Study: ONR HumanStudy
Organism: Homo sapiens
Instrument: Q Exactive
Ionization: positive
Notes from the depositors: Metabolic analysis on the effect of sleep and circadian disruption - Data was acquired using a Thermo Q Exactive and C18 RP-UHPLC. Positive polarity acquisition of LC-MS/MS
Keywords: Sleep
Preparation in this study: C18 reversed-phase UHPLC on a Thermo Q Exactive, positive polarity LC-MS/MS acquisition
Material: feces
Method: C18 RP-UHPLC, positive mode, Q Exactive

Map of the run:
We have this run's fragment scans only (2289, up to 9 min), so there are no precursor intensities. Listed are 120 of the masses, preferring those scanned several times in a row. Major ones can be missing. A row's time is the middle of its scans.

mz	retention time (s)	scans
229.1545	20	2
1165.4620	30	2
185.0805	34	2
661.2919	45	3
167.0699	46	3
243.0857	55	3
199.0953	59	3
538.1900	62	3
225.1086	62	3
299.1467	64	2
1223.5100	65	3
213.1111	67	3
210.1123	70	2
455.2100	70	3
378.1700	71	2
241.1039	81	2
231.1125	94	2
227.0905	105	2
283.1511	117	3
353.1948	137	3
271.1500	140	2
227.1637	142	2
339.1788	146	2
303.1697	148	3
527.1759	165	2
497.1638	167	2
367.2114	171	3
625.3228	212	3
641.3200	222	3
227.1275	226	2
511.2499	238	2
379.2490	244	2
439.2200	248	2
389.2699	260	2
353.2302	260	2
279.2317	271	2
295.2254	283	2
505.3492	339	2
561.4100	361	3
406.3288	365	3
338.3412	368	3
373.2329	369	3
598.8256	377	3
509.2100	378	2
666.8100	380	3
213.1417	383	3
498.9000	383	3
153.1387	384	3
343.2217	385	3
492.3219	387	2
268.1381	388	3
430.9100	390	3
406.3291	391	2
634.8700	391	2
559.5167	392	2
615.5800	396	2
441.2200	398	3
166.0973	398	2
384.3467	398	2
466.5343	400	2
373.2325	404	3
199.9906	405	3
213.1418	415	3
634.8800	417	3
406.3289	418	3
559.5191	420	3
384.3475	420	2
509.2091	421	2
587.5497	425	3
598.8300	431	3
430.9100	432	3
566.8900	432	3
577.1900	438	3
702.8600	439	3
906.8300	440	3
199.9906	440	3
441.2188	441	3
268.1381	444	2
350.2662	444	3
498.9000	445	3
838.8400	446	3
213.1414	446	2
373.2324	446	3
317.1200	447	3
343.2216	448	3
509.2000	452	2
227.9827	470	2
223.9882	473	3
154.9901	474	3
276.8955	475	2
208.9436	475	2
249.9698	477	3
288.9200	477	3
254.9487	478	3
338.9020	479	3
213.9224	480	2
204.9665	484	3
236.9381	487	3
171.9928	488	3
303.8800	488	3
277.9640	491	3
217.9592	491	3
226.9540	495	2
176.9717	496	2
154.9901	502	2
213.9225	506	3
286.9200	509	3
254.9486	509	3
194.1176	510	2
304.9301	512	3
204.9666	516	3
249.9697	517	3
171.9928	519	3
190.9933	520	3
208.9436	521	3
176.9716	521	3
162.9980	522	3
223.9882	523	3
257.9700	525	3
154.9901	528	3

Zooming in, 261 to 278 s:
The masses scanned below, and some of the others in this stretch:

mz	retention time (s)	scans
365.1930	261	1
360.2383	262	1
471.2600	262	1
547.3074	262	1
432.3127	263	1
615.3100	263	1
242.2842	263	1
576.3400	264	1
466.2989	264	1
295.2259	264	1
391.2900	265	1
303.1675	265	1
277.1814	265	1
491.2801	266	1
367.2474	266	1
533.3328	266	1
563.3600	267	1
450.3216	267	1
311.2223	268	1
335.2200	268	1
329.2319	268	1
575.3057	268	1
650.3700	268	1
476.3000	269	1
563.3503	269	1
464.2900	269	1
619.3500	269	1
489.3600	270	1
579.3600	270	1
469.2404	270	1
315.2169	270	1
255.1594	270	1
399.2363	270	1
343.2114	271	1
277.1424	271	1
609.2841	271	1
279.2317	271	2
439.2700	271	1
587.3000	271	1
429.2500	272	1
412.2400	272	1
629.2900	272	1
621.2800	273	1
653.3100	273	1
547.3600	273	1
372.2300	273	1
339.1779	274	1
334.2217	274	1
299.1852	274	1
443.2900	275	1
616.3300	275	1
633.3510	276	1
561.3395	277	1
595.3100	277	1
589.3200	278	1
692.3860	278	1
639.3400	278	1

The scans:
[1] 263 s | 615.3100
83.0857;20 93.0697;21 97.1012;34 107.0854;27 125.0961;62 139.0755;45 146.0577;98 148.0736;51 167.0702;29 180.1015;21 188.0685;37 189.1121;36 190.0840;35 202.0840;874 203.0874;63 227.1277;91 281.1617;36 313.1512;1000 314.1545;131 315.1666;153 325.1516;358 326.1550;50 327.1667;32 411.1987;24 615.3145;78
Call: [M+Na]+ of C33H44N4O6; best candidate, uncertain: Urobilinogen, CCC1=C(C)C(Cc2[nH]c(Cc3[nH]c(CC4NC(=O)C(C)=C4CC)c(C)c3CCC(=O)O)c(CCC(=O)O)c2C)NC1=O. Class: Tetrapyrroles and derivatives.
Ranked candidates for C33H44N4O6 [M+Na]+:
  Urobilinogen, CCC1=C(C)C(Cc2[nH]c(Cc3[nH]c(CC4NC(=O)C(C)=C4CC)c(C)c3CCC(=O)O)c(CCC(=O)O)c2C)NC1=O: 0.55
  CCC1=C(C)C(Cc2[nH]c(Cc3[nH]c(CC4NC(=O)C(CC)=C4C)c(C)c3CCC(=O)O)c(CCC(=O)O)c2C)NC1=O: 0.16
  something else: 0.29
Annotated peaks:
  615.3145: C33H44N4NaO6+ precursor
  202.0840: C10H13NNaO2+
  148.0736: C7H11NNaO+
  146.0577: C7H9NNaO+
  139.0755: C8H11O2+

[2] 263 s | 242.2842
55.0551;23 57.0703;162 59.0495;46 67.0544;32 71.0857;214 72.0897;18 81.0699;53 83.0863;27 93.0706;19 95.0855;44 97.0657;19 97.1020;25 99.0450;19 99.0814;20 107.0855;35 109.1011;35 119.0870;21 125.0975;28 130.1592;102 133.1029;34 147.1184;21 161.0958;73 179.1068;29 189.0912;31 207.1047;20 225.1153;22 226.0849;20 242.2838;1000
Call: Composition C16H36N+; not identified further. Class: Organonitrogen compounds.
Annotated peaks:
  242.2838: C16H36N+ precursor
  130.1592: C8H20N+ (loss of C8H16)
  97.1020: C7H13+
  83.0863: C6H11+
  71.0857: C5H11+ (loss of C11H25N)
  57.0703: C4H9+ (loss of C12H27N)
  55.0551: C4H7+

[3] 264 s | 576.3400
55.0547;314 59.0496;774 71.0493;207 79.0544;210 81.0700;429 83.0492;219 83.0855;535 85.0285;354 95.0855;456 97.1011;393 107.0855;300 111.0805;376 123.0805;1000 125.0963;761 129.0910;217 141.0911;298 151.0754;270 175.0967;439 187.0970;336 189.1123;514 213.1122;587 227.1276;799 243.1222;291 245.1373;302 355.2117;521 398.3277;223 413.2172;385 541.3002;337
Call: Tentative composition C28H50NO11+.
Annotated peaks:
  541.3002: C28H45O10+ (loss of H2O + NH3)
  413.2172: C21H33O8+ (loss of C7H17NO3)
  398.3277: C23H44NO4+ (loss of C5H6O7)
  355.2117: C19H31O6+
  245.1373: C12H21O5+
  243.1222: C12H19O5+
  227.1276: C12H19O4+
  213.1122: C11H17O4+
  189.1123: C9H17O4+
  187.0970: C9H15O4+
  175.0967: C8H15O4+
  151.0754: C9H11O2+
  141.0911: C8H13O2+
  129.0910: C7H13O2+
  111.0805: C7H11O+
  107.0855: C8H11+
  97.1011: C7H13+
  95.0855: C7H11+
  85.0285: C4H5O2+
  83.0855: C6H11+
  83.0492: C5H7O+
  81.0700: C6H9+
  79.0544: C6H7+
  71.0493: C4H7O+
  59.0496: C3H7O+
  55.0547: C4H7+

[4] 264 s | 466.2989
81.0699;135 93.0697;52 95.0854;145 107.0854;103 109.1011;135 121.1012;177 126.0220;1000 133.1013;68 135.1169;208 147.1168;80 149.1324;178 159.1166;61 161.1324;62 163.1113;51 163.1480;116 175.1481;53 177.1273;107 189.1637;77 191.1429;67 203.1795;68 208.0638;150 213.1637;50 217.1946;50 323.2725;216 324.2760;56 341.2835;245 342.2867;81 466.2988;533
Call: Neutral formula C26H45NO5S ([M+H-H2O]+); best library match Taurolithocholic acid, SMILES CC(CCC(=O)NCCS(=O)(=O)O)C1CCC2C3CCC4CC(O)CCC4(C)C3CCC12C.
Annotated peaks:
  466.2988: C26H44NO4S+ precursor
  341.2835: C24H37O+ (loss of C2H7NO3S)
  323.2725: C24H35+
  217.1946: C16H25+
  213.1637: C16H21+
  208.0638: C7H14NO4S+ from *C(C)CCC(=O)NCCS(=O)(=O)O
  203.1795: C15H23+
  191.1429: C13H19O+
  189.1637: C14H21+
  177.1273: C12H17O+
  175.1481: C13H19+
  163.1480: C12H19+
  163.1113: C11H15O+
  161.1324: C12H17+
  159.1166: C12H15+
  149.1324: C11H17+
  147.1168: C11H15+
  135.1169: C10H15+
  133.1013: C10H13+
  126.0220: C2H8NO3S+
  121.1012: C9H13+
  109.1011: C8H13+
  107.0854: C8H11+
  95.0854: C7H11+
  93.0697: C7H9+
  81.0699: C6H9+

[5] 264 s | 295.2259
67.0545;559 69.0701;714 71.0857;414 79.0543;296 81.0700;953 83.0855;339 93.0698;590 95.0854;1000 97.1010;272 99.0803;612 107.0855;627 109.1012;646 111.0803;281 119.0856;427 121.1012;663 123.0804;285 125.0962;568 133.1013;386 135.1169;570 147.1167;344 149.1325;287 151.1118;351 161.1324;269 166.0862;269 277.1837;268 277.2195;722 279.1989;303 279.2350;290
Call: Composition C18H31O3+; not identified further.
Annotated peaks:
  161.1324: C12H17+ (loss of C6H14O3)
  151.1118: C10H15O+ (loss of C8H16O2)
  149.1325: C11H17+ (loss of C7H14O3)
  147.1167: C11H15+ (loss of C7H16O3)
  135.1169: C10H15+ (loss of C8H16O3)
  133.1013: C10H13+ (loss of C8H18O3)
  121.1012: C9H13+ (loss of C9H18O3)
  119.0856: C9H11+ (loss of C9H20O3)
  111.0803: C7H11O+ (loss of C11H20O2)
  109.1012: C8H13+ (loss of C10H18O3)
  107.0855: C8H11+ (loss of C10H20O3)
  99.0803: C6H11O+ (loss of C12H20O2)
  97.1010: C7H13+ (loss of C11H18O3)
  95.0854: C7H11+
  93.0698: C7H9+
  83.0855: C6H11+
  81.0700: C6H9+
  79.0543: C6H7+
  71.0857: C5H11+
  69.0701: C5H9+
  67.0545: C5H7+

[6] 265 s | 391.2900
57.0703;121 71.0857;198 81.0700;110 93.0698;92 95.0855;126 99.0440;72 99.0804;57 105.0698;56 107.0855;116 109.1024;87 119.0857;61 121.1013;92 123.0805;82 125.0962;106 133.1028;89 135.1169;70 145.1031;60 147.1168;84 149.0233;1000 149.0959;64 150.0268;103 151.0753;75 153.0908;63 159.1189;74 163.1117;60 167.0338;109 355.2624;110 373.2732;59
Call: Low-mass fragments fit 147.1168 C11H15+, 135.1169 C10H15+, 121.1013 C9H13+, 119.0857 C9H11+, 107.0855 C8H11+, 105.0698 C8H9+, 95.0855 C7H11+, 93.0698 C7H9+, 81.0700 C6H9+, 71.0857 C5H11+, 57.0703 C4H9+. No confident formula. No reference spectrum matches.

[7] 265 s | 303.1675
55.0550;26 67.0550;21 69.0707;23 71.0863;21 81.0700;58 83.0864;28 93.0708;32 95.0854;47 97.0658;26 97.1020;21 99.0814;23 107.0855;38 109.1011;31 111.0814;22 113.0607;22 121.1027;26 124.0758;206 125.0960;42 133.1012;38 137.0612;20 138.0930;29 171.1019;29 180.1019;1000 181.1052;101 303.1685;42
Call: Tentative composition C17H23N2O3+.
Annotated peaks:
  303.1685: C17H23N2O3+ precursor
  180.1019: C10H14NO2+ (loss of C7H9NO)
  124.0758: C7H10NO+ (loss of C10H13NO2)
  95.0854: C7H11+
  81.0700: C6H9+

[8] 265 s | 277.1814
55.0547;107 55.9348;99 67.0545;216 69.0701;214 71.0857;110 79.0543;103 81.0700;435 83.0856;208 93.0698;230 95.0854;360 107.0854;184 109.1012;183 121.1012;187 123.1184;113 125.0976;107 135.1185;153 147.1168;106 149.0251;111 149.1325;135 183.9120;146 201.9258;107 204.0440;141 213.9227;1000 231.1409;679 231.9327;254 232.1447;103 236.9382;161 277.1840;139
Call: Composition C17H25O3+; not identified further. May be an in-source fragment.

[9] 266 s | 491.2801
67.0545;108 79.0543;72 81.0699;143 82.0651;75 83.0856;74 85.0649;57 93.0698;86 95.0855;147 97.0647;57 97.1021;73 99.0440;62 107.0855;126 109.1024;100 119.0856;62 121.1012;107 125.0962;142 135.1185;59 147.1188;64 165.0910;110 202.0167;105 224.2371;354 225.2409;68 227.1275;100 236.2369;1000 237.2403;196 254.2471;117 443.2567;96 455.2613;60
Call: Low-mass fragments fit 121.1012 C9H13+, 119.0856 C9H11+, 107.0855 C8H11+, 97.1021 C7H13+, 95.0855 C7H11+, 93.0698 C7H9+, 83.0856 C6H11+, 82.0651 C5H8N+, 81.0699 C6H9+, 79.0543 C6H7+, 67.0545 C5H7+. No confident formula. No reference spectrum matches.

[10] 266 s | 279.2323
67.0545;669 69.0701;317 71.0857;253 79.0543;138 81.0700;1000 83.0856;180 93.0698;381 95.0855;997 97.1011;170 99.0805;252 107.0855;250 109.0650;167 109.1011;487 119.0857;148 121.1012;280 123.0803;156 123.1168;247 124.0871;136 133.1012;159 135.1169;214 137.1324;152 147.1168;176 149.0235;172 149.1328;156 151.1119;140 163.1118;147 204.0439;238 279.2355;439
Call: Composition C18H31O2+; not identified further. Class: Fatty Acyls.
Annotated peaks:
  163.1118: C11H15O+ (loss of C7H16O)
  151.1119: C10H15O+ (loss of C8H16O)
  149.1328: C11H17+ (loss of C7H14O2)
  147.1168: C11H15+ (loss of C7H16O2)
  137.1324: C10H17+ (loss of C8H14O2)
  135.1169: C10H15+ (loss of C8H16O2)
  133.1012: C10H13+ (loss of C8H18O2)
  123.1168: C9H15+ (loss of C9H16O2)
  121.1012: C9H13+ (loss of C9H18O2)
  119.0857: C9H11+ (loss of C9H20O2)
  109.1011: C8H13+ (loss of C10H18O2)
  109.0650: C7H9O+ (loss of C11H22O)
  107.0855: C8H11+ (loss of C10H20O2)
  99.0805: C6H11O+ (loss of C12H20O)
  97.1011: C7H13+ (loss of C11H18O2)
  95.0855: C7H11+ (loss of C11H20O2)
  93.0698: C7H9+ (loss of C11H22O2)
  83.0856: C6H11+ (loss of C12H20O2)
  81.0700: C6H9+ (loss of C12H22O2)
  79.0543: C6H7+
  71.0857: C5H11+
  69.0701: C5H9+
  67.0545: C5H7+

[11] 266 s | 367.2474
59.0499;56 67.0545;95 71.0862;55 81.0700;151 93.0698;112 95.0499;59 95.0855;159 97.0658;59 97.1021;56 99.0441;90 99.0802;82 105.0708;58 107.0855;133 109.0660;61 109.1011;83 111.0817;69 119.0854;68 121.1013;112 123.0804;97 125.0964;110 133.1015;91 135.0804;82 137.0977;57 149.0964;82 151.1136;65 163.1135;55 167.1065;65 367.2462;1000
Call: Composition C21H35O5+; not identified further.
Annotated peaks:
  367.2462: C21H35O5+ precursor
  167.1065: C10H15O2+
  149.0964: C10H13O+
  135.0804: C9H11O+
  133.1015: C10H13+
  121.1013: C9H13+
  119.0854: C9H11+
  109.1011: C8H13+
  107.0855: C8H11+
  105.0708: C8H9+
  99.0802: C6H11O+
  99.0441: C5H7O2+
  97.1021: C7H13+
  97.0658: C6H9O+
  95.0855: C7H11+
  95.0499: C6H7O+
  93.0698: C7H9+
  81.0700: C6H9+
  71.0862: C5H11+
  67.0545: C5H7+
  59.0499: C3H7O+

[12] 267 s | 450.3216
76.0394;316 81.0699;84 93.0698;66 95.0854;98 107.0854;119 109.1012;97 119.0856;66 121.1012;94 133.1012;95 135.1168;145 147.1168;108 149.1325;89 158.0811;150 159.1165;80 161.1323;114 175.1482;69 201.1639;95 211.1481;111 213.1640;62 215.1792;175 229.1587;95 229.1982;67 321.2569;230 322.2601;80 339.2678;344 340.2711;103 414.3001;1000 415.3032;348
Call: [M+H]+, C26H43NO5, CC(CCC(=O)NCC(=O)O)C1CCC2C3C(O)CC4CC(O)CCC4(C)C3CCC12C, Glycoursodeoxycholic acid [level 2] The isomer glycodeoxycholic acid (CC(CCC(=O)NCC(=O)O)C1CCC2C3CCC4CC(O)CCC4(C)C3CC(O)C12C) fits about as well.
Annotated peaks:
  414.3001: C26H40NO3+ (loss of 2 H2O)
  339.2678: C24H35O+
  321.2569: C24H33+
  229.1587: C16H21O+
  215.1792: C16H23+
  213.1640: C16H21+
  211.1481: C16H19+
  201.1639: C15H21+
  175.1482: C13H19+
  161.1323: C12H17+
  159.1165: C12H15+
  158.0811: C7H12NO3+
  149.1325: C11H17+
  147.1168: C11H15+
  135.1168: C10H15+
  133.1012: C10H13+
  121.1012: C9H13+
  119.0856: C9H11+
  109.1012: C8H13+
  107.0854: C8H11+
  95.0854: C7H11+
  93.0698: C7H9+
  81.0699: C6H9+
  76.0394: C2H6NO2+

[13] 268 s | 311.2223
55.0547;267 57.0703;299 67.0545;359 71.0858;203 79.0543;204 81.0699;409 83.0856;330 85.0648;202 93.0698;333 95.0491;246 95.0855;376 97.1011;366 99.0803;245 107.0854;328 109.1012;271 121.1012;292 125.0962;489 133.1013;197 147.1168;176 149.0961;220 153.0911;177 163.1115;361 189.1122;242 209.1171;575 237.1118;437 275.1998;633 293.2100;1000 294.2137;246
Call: Composition C18H31O4+; not identified further. Class: Fatty Acyls.
Annotated peaks:
  293.2100: C18H29O3+ (loss of H2O)
  275.1998: C18H27O2+ (loss of 2 H2O)
  209.1171: C12H17O3+ (loss of C6H14O)
  189.1122: C9H17O4+ (loss of C9H14)
  163.1115: C11H15O+ (loss of C7H16O3)
  153.0911: C9H13O2+ (loss of C9H18O2)
  149.0961: C10H13O+ (loss of C8H18O3)
  147.1168: C11H15+ (loss of C7H16O4)
  133.1013: C10H13+ (loss of C8H18O4)
  121.1012: C9H13+ (loss of C9H18O4)
  109.1012: C8H13+
  107.0854: C8H11+
  99.0803: C6H11O+
  97.1011: C7H13+
  95.0855: C7H11+
  95.0491: C6H7O+
  93.0698: C7H9+
  85.0648: C5H9O+
  83.0856: C6H11+
  81.0699: C6H9+
  79.0543: C6H7+
  71.0858: C5H11+
  67.0545: C5H7+
  57.0703: C4H9+
  55.0547: C4H7+

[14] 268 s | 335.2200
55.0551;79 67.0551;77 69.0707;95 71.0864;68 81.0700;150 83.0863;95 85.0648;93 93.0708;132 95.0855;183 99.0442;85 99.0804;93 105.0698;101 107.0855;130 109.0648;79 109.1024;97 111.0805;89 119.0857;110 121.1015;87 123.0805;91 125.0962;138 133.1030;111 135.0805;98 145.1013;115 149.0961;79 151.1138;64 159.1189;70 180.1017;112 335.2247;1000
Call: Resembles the [M+H-H2O]+ spectrum of FA 18:3;O2 (m/z 293.2111); the precursor differs by +C2H2O. Ion formula C20H31O4+. The formula is firmer than the structure.
Annotated peaks:
  335.2247: C20H31O4+ precursor
  149.0961: C10H13O+ (loss of C10H18O3)
  145.1013: C11H13+ (loss of C9H18O4)
  135.0805: C9H11O+
  121.1015: C9H13+
  119.0857: C9H11+
  111.0805: C7H11O+
  109.0648: C7H9O+
  107.0855: C8H11+
  105.0698: C8H9+
  99.0442: C5H7O2+
  95.0855: C7H11+
  93.0708: C7H9+
  85.0648: C5H9O+
  83.0863: C6H11+
  81.0700: C6H9+
  69.0707: C5H9+
  67.0551: C5H7+
  55.0551: C4H7+

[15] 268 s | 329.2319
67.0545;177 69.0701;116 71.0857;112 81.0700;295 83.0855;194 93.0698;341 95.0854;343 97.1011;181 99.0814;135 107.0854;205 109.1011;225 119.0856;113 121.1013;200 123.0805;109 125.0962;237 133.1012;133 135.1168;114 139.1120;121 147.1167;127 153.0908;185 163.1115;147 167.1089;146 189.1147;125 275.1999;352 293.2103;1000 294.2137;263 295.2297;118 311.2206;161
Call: Composition C18H33O5+; not identified further. Class: Fatty Acyls.
Annotated peaks:
  311.2206: C18H31O4+ (loss of H2O)
  293.2103: C18H29O3+ (loss of 2 H2O)
  275.1999: C18H27O2+ (loss of 3 H2O)
  163.1115: C11H15O+
  153.0908: C9H13O2+ (loss of C9H20O3)
  147.1167: C11H15+
  139.1120: C9H15O+ (loss of C9H18O4)
  135.1168: C10H15+ (loss of C8H18O5)
  133.1012: C10H13+
  121.1013: C9H13+
  119.0856: C9H11+
  109.1011: C8H13+
  107.0854: C8H11+
  99.0814: C6H11O+
  97.1011: C7H13+
  95.0854: C7H11+
  93.0698: C7H9+
  83.0855: C6H11+
  81.0700: C6H9+
  71.0857: C5H11+
  69.0701: C5H9+
  67.0545: C5H7+

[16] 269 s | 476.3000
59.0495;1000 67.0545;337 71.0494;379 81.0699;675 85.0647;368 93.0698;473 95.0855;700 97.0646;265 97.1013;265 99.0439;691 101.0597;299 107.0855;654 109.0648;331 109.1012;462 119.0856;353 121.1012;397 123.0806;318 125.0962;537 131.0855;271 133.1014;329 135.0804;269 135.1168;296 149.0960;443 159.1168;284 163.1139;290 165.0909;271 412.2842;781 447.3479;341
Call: Tentative composition C27H42NO6+.
Annotated peaks:
  412.2842: C26H38NO3+ (loss of CH2O2 + H2O)
  165.0909: C10H13O2+
  159.1168: C12H15+
  149.0960: C10H13O+
  135.1168: C10H15+
  135.0804: C9H11O+
  133.1014: C10H13+
  131.0855: C10H11+
  121.1012: C9H13+
  119.0856: C9H11+
  109.1012: C8H13+
  109.0648: C7H9O+
  107.0855: C8H11+
  101.0597: C5H9O2+
  99.0439: C5H7O2+
  97.1013: C7H13+
  97.0646: C6H9O+
  95.0855: C7H11+
  93.0698: C7H9+
  85.0647: C5H9O+
  81.0699: C6H9+
  71.0494: C4H7O+
  67.0545: C5H7+
  59.0495: C3H7O+

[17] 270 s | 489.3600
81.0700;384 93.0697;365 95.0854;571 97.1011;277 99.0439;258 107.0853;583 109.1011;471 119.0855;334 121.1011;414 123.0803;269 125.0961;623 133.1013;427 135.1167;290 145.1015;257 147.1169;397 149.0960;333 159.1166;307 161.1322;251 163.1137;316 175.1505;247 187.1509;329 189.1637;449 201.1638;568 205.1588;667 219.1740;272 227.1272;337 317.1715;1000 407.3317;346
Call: Tentative composition C30H49O5+.
Annotated peaks:
  407.3317: C29H43O+
  227.1272: C12H19O4+
  219.1740: C15H23O+
  205.1588: C14H21O+
  201.1638: C15H21+
  189.1637: C14H21+
  161.1322: C12H17+
  159.1166: C12H15+
  149.0960: C10H13O+
  147.1169: C11H15+
  145.1015: C11H13+
  135.1167: C10H15+
  133.1013: C10H13+
  121.1011: C9H13+
  119.0855: C9H11+
  109.1011: C8H13+
  107.0853: C8H11+
  99.0439: C5H7O2+
  97.1011: C7H13+
  95.0854: C7H11+
  93.0697: C7H9+
  81.0700: C6H9+

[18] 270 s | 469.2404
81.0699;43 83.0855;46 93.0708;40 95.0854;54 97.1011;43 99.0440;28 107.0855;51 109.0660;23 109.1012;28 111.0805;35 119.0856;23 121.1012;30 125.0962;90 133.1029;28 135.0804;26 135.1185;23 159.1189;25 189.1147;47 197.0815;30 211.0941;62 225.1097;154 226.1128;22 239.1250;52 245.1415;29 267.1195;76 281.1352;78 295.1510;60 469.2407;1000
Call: Tentative composition C22H38NaO9+.
Annotated peaks:
  469.2407: C22H38NaO9+ precursor
  295.1510: C14H24NaO5+ (loss of C8H14O4)
  281.1352: C13H22NaO5+ (loss of C9H16O4)
  267.1195: C12H20NaO5+
  239.1250: C11H20NaO4+
  225.1097: C10H18NaO4+
  211.0941: C9H16NaO4+
  197.0815: C10H13O4+
  135.0804: C9H11O+
  121.1012: C9H13+
  119.0856: C9H11+
  111.0805: C7H11O+
  109.1012: C8H13+
  107.0855: C8H11+
  99.0440: C5H7O2+
  97.1011: C7H13+
  95.0854: C7H11+
  93.0708: C7H9+
  83.0855: C6H11+
  81.0699: C6H9+

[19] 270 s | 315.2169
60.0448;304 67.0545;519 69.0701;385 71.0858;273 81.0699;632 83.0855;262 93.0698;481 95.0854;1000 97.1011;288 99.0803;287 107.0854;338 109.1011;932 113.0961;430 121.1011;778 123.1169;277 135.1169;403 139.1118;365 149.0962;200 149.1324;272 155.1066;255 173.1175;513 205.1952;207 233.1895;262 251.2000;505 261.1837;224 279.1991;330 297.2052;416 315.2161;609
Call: Composition C17H31O5+; not identified further.
Annotated peaks:
  315.2161: C17H31O5+ precursor
  297.2052: C17H29O4+ (loss of H2O)
  261.1837: C17H25O2+ (loss of 3 H2O)
  251.2000: C16H27O2+ (loss of CH2O2 + H2O)
  233.1895: C16H25O+
  205.1952: C15H25+ (loss of C2H6O5)
  173.1175: C9H17O3+ (loss of C8H14O2)
  155.1066: C9H15O2+ (loss of C8H16O3)
  149.1324: C11H17+ (loss of C6H14O5)
  149.0962: C10H13O+
  139.1118: C9H15O+ (loss of C8H16O4)
  135.1169: C10H15+ (loss of C7H16O5)
  123.1169: C9H15+ (loss of C8H16O5)
  121.1011: C9H13+ (loss of C8H18O5)
  113.0961: C7H13O+
  109.1011: C8H13+
  107.0854: C8H11+
  99.0803: C6H11O+
  97.1011: C7H13+
  95.0854: C7H11+
  93.0698: C7H9+
  83.0855: C6H11+
  81.0699: C6H9+
  71.0858: C5H11+
  69.0701: C5H9+
  67.0545: C5H7+

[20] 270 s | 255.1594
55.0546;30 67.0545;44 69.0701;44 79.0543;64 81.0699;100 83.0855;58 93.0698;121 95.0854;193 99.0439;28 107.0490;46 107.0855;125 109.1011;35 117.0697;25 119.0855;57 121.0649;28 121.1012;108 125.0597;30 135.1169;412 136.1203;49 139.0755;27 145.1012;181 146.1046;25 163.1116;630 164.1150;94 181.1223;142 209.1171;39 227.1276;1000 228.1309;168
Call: Ion C14H23O4+, likely [M+H]+ of C14H22O4; structure open.
Annotated peaks:
  227.1276: C12H19O4+ (loss of C2H4)
  181.1223: C11H17O2+ (loss of C3H6O2)
  163.1116: C11H15O+ (loss of C3H8O3)
  145.1012: C11H13+
  135.1169: C10H15+ (loss of C4H8O4)
  121.1012: C9H13+ (loss of C5H10O4)
  119.0855: C9H11+ (loss of C5H12O4)
  107.0855: C8H11+ (loss of C6H12O4)
  107.0490: C7H7O+ (loss of C7H16O3)
  95.0854: C7H11+ (loss of C7H12O4)
  93.0698: C7H9+ (loss of C7H14O4)
  83.0855: C6H11+ (loss of C8H12O4)
  81.0699: C6H9+ (loss of C8H14O4)
  79.0543: C6H7+ (loss of C8H16O4)
  69.0701: C5H9+ (loss of C9H14O4)
  67.0545: C5H7+ (loss of C9H16O4)

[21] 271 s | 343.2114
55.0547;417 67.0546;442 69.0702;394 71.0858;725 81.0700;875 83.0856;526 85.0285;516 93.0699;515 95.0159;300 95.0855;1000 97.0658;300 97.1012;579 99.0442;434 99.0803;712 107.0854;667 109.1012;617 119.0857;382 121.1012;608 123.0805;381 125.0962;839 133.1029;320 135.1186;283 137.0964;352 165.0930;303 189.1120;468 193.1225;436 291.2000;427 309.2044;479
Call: Tentative composition C18H31O6+. This scan alone may not settle the call.
Annotated peaks:
  193.1225: C12H17O2+ (loss of C6H14O4)
  189.1120: C9H17O4+ (loss of C9H14O2)
  137.0964: C9H13O+
  121.1012: C9H13+
  119.0857: C9H11+
  109.1012: C8H13+
  107.0854: C8H11+
  99.0803: C6H11O+
  99.0442: C5H7O2+
  97.1012: C7H13+
  95.0855: C7H11+
  93.0699: C7H9+
  85.0285: C4H5O2+
  83.0856: C6H11+
  81.0700: C6H9+
  71.0858: C5H11+
  69.0702: C5H9+
  67.0546: C5H7+
  55.0547: C4H7+

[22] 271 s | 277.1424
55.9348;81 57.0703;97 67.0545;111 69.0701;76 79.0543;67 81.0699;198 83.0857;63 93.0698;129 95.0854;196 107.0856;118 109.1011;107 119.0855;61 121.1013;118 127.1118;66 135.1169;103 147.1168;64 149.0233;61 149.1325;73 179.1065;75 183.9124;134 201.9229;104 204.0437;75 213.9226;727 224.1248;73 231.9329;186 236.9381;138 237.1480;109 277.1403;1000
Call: Elutes with scan 20, and together they fit one molecule, C14H22O4, as [M+H]+ there and [M+Na]+ here. So this ion is probably C14H22NaO4+.

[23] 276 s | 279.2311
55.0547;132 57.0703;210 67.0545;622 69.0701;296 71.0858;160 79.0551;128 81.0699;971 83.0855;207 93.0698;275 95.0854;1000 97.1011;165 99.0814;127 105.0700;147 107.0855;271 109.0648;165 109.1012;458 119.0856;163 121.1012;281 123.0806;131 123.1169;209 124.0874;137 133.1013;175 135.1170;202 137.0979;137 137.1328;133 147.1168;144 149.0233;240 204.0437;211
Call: Composition C18H31O2+; not identified further. Class: Fatty Acyls.
Annotated peaks:
  147.1168: C11H15+ (loss of C7H16O2)
  137.1328: C10H17+ (loss of C8H14O2)
  135.1170: C10H15+ (loss of C8H16O2)
  133.1013: C10H13+ (loss of C8H18O2)
  123.1169: C9H15+ (loss of C9H16O2)
  121.1012: C9H13+ (loss of C9H18O2)
  119.0856: C9H11+ (loss of C9H20O2)
  109.1012: C8H13+ (loss of C10H18O2)
  109.0648: C7H9O+ (loss of C11H22O)
  107.0855: C8H11+ (loss of C10H20O2)
  105.0700: C8H9+ (loss of C10H22O2)
  99.0814: C6H11O+ (loss of C12H20O)
  97.1011: C7H13+ (loss of C11H18O2)
  95.0854: C7H11+ (loss of C11H20O2)
  93.0698: C7H9+ (loss of C11H22O2)
  83.0855: C6H11+ (loss of C12H20O2)
  81.0699: C6H9+ (loss of C12H22O2)
  79.0551: C6H7+
  71.0858: C5H11+
  69.0701: C5H9+
  67.0545: C5H7+
  57.0703: C4H9+
  55.0547: C4H7+

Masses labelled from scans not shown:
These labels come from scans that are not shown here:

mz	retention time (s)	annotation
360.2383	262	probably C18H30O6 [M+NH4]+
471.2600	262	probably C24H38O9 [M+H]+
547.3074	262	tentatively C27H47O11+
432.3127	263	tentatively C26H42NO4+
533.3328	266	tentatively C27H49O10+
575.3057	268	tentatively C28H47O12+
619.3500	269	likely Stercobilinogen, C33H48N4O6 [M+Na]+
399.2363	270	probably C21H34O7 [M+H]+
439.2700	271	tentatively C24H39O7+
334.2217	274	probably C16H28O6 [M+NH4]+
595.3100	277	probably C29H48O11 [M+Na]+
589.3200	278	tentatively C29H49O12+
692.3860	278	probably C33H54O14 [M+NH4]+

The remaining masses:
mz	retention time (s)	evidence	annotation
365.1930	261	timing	probably [M+Na]+ of the molecule that gives 360.2383 (C18H30O6)
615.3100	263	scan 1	tentatively Urobilinogen, C33H44N4O6 [M+Na]+
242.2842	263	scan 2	C16H36N+
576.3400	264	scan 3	tentatively C28H50NO11+
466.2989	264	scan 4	putatively Taurolithocholic acid, C26H45NO5S [M+H-H2O]+
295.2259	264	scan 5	C18H31O3+
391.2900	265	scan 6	unknown
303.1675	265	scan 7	tentatively C17H23N2O3+
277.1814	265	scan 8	probably C17H25O3+
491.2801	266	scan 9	unknown
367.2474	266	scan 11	C21H35O5+
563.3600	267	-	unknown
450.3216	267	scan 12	putatively Glycoursodeoxycholic acid or an isomer, C26H43NO5 [M+H]+
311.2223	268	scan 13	C18H31O4+
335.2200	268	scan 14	C20H31O4+
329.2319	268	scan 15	C18H33O5+
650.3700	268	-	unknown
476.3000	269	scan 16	tentatively C27H42NO6+
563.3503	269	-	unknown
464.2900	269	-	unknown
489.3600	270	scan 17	tentatively C30H49O5+
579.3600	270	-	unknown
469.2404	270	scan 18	tentatively C22H38NaO9+
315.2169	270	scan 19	C17H31O5+
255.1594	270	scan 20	probably C14H22O4 [M+H]+
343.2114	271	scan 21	tentatively C18H31O6+
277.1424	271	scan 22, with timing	probably [M+Na]+ of the molecule that gives 255.1594 (C14H22O4)
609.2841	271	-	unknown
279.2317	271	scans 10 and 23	C18H31O2+
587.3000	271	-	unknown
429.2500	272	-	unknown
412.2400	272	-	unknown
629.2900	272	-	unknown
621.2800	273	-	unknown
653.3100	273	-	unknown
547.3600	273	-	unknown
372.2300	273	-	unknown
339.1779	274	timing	probably [M+Na]+ of the molecule that gives 334.2217 (C16H28O6)
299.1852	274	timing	probably [M+H-H2O]+ of the molecule that gives 334.2217 (C16H28O6)
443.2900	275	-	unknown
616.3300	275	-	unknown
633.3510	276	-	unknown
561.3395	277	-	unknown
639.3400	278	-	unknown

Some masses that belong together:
- At 262 s, 2 masses probably come from one molecule, C18H30O6: 360.2383 [M+NH4]+ and 365.1930 [M+Na]+.
- At 270 s, 2 masses probably come from one molecule, C14H22O4: 255.1594 [M+H]+ and 277.1424 [M+Na]+.
- At 274 s, 3 masses probably come from one molecule, C16H28O6: 334.2217 [M+NH4]+, 339.1779 [M+Na]+ and 299.1852 [M+H-H2O]+.